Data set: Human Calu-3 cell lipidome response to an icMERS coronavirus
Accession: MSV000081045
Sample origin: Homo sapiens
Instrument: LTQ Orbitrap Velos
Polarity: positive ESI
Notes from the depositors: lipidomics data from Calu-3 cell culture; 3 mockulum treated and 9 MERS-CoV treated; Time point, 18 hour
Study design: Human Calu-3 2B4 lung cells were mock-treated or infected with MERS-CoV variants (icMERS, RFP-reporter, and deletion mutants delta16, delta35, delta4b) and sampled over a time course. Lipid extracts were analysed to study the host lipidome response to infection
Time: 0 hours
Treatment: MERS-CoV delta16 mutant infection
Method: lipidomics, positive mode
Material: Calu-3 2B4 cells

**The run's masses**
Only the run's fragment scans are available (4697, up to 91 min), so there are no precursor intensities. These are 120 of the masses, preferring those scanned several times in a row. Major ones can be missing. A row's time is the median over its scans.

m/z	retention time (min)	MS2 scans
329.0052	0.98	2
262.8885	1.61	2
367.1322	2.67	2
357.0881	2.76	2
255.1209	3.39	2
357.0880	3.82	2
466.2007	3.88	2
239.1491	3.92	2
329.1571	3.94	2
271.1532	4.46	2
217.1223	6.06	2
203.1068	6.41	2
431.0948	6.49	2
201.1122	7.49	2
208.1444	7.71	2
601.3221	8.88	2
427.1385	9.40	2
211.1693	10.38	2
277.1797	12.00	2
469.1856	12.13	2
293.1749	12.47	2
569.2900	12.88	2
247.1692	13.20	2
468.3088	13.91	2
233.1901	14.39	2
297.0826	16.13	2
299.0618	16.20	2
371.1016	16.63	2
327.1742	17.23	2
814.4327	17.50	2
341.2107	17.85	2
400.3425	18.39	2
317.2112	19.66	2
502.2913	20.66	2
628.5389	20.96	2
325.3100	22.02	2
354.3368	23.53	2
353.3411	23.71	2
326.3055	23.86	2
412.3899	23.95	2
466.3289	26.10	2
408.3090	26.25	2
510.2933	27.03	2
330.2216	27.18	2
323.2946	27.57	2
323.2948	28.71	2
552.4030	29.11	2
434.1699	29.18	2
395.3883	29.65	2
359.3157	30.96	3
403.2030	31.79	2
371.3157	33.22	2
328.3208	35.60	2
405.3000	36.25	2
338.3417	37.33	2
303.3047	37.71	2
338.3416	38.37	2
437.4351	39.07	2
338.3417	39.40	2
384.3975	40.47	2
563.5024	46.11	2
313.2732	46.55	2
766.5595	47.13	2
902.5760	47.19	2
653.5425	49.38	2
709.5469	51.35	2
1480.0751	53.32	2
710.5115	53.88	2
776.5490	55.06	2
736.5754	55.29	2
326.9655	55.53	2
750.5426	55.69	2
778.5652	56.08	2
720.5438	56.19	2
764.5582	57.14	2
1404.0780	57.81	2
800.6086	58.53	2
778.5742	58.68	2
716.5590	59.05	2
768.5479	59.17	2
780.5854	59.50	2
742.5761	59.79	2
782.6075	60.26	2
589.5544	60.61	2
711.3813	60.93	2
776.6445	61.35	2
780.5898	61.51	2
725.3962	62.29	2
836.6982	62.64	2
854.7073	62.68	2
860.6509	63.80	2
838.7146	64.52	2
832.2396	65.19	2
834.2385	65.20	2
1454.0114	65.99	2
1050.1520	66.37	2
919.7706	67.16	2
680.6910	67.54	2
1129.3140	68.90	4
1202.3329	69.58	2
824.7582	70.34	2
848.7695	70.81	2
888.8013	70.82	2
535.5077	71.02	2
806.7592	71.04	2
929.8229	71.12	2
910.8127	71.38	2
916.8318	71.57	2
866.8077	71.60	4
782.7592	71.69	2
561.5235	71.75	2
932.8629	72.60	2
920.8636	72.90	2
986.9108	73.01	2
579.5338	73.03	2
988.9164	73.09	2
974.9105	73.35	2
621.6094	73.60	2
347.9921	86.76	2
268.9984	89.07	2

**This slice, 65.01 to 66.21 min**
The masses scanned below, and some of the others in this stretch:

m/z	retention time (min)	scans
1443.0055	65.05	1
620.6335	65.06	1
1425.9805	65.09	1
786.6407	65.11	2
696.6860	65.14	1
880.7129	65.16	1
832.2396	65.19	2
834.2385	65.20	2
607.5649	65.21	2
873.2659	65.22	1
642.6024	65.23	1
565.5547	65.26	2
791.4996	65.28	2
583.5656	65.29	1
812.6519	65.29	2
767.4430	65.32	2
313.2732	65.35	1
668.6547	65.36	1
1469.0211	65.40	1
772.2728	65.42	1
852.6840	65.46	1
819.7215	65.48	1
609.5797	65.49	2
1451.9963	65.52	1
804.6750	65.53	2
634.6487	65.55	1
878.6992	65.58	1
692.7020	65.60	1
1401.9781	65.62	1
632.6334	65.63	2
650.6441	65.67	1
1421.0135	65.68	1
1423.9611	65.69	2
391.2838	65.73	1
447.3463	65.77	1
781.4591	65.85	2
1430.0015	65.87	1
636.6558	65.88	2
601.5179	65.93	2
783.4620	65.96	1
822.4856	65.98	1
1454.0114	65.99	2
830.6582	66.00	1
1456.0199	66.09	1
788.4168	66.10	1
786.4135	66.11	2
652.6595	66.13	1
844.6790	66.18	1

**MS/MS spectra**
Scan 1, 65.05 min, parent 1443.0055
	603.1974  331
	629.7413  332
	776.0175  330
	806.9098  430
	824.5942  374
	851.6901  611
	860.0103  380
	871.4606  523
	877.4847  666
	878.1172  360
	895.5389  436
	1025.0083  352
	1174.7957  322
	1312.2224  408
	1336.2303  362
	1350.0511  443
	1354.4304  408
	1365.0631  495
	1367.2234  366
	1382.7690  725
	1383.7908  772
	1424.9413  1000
Ion formula probably C79H146NO17P2+. Some main peaks are unassigned, so the spectrum may be mixed.

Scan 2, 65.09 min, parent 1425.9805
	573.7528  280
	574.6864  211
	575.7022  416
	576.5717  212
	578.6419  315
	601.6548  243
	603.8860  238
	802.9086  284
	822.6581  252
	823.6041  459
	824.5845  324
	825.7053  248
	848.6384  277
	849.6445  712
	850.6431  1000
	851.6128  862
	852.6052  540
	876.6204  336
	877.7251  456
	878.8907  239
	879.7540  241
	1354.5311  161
Ion formula probably C79H143O17P2+. This ion alone may not settle the call. Some main peaks are unassigned, so the spectrum may be mixed.

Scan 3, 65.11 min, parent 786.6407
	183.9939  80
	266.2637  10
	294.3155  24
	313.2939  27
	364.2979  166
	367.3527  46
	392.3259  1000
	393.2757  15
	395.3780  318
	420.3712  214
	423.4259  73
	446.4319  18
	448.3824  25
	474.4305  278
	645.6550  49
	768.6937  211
Composition C45H89NO7P+; not identified further. A better scan would help confirm this.

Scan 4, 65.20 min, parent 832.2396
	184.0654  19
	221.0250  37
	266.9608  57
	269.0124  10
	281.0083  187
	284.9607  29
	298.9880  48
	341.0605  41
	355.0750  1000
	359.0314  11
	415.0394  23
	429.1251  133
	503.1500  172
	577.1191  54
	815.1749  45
Reads as siloxane background ion. A better scan would help confirm this.

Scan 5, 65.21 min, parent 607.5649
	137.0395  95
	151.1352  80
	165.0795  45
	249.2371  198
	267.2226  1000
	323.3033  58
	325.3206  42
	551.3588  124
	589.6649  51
Composition C39H75O4+; not identified further. A better scan would help confirm this.

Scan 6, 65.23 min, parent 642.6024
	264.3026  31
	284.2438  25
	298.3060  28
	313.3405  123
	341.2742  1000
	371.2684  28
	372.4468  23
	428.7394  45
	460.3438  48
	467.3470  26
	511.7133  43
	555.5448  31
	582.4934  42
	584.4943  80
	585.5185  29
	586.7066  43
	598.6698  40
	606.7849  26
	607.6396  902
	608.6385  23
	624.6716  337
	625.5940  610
Ion formula probably C39H80NO5+.

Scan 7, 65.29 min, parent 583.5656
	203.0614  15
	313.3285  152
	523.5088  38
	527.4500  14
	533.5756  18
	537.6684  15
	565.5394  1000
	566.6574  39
Ion formula probably C37H75O4+. A better scan would help confirm this. Some main peaks are unassigned, so the spectrum may be mixed.

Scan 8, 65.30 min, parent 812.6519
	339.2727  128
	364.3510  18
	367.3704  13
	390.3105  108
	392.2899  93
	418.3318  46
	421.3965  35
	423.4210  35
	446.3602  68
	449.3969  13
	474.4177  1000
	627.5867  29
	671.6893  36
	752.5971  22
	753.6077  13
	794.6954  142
Composition C47H91NO7P+; not identified further. A better scan would help confirm this.
Annotated peaks:
418.3318: C26H44NO3+

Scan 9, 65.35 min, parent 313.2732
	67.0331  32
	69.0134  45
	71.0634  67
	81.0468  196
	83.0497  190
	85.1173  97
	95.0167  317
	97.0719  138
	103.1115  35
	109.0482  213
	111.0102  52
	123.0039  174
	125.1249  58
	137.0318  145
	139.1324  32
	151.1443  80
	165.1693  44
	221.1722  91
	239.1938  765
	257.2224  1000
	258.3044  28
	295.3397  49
Ion formula probably C19H37O3+. A better scan would help confirm this. Some main peaks are unassigned, so the spectrum may be mixed.

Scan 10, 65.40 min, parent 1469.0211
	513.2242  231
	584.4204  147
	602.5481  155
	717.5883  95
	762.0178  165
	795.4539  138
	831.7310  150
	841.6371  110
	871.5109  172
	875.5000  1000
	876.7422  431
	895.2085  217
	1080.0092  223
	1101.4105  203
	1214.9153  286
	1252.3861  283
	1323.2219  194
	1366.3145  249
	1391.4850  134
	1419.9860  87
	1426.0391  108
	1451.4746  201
Ion formula probably C81H148NO17P2+. Some main peaks are unassigned, so the spectrum may be mixed.

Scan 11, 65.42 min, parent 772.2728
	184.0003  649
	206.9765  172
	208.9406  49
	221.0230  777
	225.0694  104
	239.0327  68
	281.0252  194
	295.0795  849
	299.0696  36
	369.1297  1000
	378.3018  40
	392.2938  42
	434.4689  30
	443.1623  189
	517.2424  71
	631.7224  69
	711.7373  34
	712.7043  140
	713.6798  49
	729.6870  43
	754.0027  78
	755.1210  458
Reads as siloxane background ion. A better scan would help confirm this.

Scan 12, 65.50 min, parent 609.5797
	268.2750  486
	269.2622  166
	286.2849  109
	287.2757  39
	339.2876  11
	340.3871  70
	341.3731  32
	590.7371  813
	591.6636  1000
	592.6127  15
Reads as inorganic or metal-containing ion. A better scan would help confirm this.

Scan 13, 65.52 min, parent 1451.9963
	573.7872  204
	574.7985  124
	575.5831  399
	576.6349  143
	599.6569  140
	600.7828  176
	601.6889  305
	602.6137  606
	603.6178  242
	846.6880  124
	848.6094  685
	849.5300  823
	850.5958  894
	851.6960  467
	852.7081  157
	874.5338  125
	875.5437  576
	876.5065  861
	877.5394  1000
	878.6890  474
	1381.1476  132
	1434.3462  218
Ion formula probably C81H145O17P2+. This ion alone may not settle the call. Some main peaks are unassigned, so the spectrum may be mixed.

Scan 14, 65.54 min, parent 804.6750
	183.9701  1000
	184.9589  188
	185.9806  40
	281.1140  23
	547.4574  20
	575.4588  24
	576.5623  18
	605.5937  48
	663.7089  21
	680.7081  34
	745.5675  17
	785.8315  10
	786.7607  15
Ion formula probably C46H93NO7P+. The selected precursor is its M+2 isotope peak.

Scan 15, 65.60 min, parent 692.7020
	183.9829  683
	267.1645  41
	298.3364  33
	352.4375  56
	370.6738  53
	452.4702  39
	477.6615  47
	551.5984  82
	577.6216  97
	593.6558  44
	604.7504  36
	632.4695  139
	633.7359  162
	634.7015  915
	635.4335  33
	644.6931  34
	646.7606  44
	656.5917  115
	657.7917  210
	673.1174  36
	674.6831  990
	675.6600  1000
Reads as inorganic or metal-containing ion.

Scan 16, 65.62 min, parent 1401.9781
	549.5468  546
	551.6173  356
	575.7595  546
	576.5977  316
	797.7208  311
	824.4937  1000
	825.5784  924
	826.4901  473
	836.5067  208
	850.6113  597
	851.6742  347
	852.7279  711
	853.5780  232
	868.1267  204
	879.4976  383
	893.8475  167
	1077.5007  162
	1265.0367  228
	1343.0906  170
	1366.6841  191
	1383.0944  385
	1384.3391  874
Ion formula probably C77H143O17P2+. This ion alone may not settle the call. Some main peaks are unassigned, so the spectrum may be mixed.

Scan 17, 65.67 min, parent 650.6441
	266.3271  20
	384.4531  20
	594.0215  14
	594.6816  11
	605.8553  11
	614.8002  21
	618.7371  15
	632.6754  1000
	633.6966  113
Composition C42H84NO3+; not identified further. A better scan would help confirm this.

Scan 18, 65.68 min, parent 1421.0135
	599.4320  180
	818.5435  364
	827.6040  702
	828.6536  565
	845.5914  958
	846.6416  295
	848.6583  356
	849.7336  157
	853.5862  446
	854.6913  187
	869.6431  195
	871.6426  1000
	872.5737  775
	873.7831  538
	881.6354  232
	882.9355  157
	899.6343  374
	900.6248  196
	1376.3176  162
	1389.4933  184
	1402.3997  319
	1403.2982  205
Ion formula probably C77H146NO17P2+. The selected precursor is its M+2 isotope peak.

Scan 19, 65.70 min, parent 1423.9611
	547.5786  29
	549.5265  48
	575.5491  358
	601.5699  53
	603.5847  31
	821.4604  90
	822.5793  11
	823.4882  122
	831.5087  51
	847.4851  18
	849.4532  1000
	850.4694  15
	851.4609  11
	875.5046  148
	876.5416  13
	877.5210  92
Ion formula probably C77H142NaO17P2+. A better scan would help confirm this. Some main peaks are unassigned, so the spectrum may be mixed.

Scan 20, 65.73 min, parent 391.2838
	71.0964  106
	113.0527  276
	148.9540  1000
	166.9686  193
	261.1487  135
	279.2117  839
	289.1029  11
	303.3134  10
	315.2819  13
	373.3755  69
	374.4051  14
Ion C24H39O4+, likely [M+H]+ of C24H38O4; structure open. Some main peaks are unassigned, so the spectrum may be mixed.

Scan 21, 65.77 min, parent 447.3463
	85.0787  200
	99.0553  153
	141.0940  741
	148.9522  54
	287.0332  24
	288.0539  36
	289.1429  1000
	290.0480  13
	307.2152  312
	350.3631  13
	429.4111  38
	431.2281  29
Ion formula probably C28H47O4+. A better scan would help confirm this. Some main peaks are unassigned, so the spectrum may be mixed.

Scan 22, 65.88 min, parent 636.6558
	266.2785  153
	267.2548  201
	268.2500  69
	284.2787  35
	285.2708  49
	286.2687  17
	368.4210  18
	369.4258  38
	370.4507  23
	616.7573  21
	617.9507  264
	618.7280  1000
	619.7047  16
Reads as inorganic or metal-containing ion. A better scan would help confirm this.

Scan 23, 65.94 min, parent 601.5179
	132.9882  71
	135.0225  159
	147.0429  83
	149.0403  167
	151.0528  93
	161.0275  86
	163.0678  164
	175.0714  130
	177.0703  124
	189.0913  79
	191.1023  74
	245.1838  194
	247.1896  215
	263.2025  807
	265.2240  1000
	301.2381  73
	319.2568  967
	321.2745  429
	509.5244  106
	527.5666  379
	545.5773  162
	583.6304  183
Ion formula probably C39H69O4+. A better scan would help confirm this.

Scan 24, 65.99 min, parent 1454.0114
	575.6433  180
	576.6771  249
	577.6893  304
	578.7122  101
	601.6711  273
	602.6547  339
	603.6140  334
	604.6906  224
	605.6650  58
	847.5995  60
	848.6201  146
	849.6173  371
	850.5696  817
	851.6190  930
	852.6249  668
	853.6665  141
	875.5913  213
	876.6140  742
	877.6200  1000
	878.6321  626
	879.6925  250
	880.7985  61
Ion formula probably C81H147O17P2+. This ion alone may not settle the call. Some main peaks are unassigned, so the spectrum may be mixed.

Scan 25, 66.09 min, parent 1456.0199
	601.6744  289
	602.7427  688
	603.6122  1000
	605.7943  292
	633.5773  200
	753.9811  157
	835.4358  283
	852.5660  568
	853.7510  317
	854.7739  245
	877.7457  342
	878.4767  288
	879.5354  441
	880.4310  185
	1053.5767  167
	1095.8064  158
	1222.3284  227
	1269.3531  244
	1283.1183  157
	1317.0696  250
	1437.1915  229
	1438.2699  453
Ion formula probably C81H149O17P2+. This ion alone may not settle the call. Some main peaks are unassigned, so the spectrum may be mixed.

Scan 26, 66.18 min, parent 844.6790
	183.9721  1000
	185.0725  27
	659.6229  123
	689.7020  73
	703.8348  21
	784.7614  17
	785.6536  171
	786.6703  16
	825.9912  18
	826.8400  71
Ion formula probably C48H95NO8P+. A better scan would help confirm this. Some main peaks are unassigned, so the spectrum may be mixed.

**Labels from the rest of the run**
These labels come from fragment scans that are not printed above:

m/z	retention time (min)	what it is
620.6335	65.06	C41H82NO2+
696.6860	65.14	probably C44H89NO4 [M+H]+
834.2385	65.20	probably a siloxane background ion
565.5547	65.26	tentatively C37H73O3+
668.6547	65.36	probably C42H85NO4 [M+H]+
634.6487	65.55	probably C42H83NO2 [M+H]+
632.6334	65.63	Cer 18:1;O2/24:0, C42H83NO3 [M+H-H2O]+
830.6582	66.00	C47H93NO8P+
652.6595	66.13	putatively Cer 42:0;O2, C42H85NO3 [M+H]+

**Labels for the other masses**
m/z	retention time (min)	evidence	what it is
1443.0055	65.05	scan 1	tentatively C79H146NO17P2+ (the spectrum may be mixed)
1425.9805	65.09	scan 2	tentatively C79H143O17P2+ (the spectrum may be mixed)
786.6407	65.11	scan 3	probably C45H89NO7P+
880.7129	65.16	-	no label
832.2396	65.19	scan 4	probably a siloxane background ion
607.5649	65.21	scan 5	probably C39H75O4+
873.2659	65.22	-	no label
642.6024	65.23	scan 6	tentatively C39H80NO5+
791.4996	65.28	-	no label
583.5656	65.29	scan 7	tentatively C37H75O4+ (the spectrum may be mixed)
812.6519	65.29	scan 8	probably C47H91NO7P+
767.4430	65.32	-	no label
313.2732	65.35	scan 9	tentatively C19H37O3+ (the spectrum may be mixed)
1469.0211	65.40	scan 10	tentatively C81H148NO17P2+ (the spectrum may be mixed)
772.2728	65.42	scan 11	probably a siloxane background ion
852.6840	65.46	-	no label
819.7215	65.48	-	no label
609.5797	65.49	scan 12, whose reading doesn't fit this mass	no label
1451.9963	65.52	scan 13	tentatively C81H145O17P2+ (the spectrum may be mixed)
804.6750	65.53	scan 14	perhaps an isotope peak of C46H93NO7P+
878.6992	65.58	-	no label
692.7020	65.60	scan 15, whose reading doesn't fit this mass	no label
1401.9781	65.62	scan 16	tentatively C77H143O17P2+ (the spectrum may be mixed)
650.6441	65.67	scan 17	probably C42H84NO3+
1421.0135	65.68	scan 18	perhaps an isotope peak of C77H146NO17P2+
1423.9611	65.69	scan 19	tentatively C77H142NaO17P2+ (the spectrum may be mixed)
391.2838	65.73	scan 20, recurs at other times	probably C24H38O4 [M+H]+ (the spectrum may be mixed) (perhaps background, or a peak's tail)
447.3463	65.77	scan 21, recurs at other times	tentatively C28H47O4+ (the spectrum may be mixed) (perhaps background, or a peak's tail)
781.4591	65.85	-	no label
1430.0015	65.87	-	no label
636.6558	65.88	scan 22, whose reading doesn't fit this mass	no label
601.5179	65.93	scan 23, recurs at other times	tentatively C39H69O4+ (perhaps background, or a peak's tail)
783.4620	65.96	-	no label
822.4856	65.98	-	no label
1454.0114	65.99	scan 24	tentatively C81H147O17P2+ (the spectrum may be mixed)
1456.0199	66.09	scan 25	tentatively C81H149O17P2+ (the spectrum may be mixed)
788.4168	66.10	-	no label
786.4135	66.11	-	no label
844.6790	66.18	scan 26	tentatively C48H95NO8P+ (the spectrum may be mixed)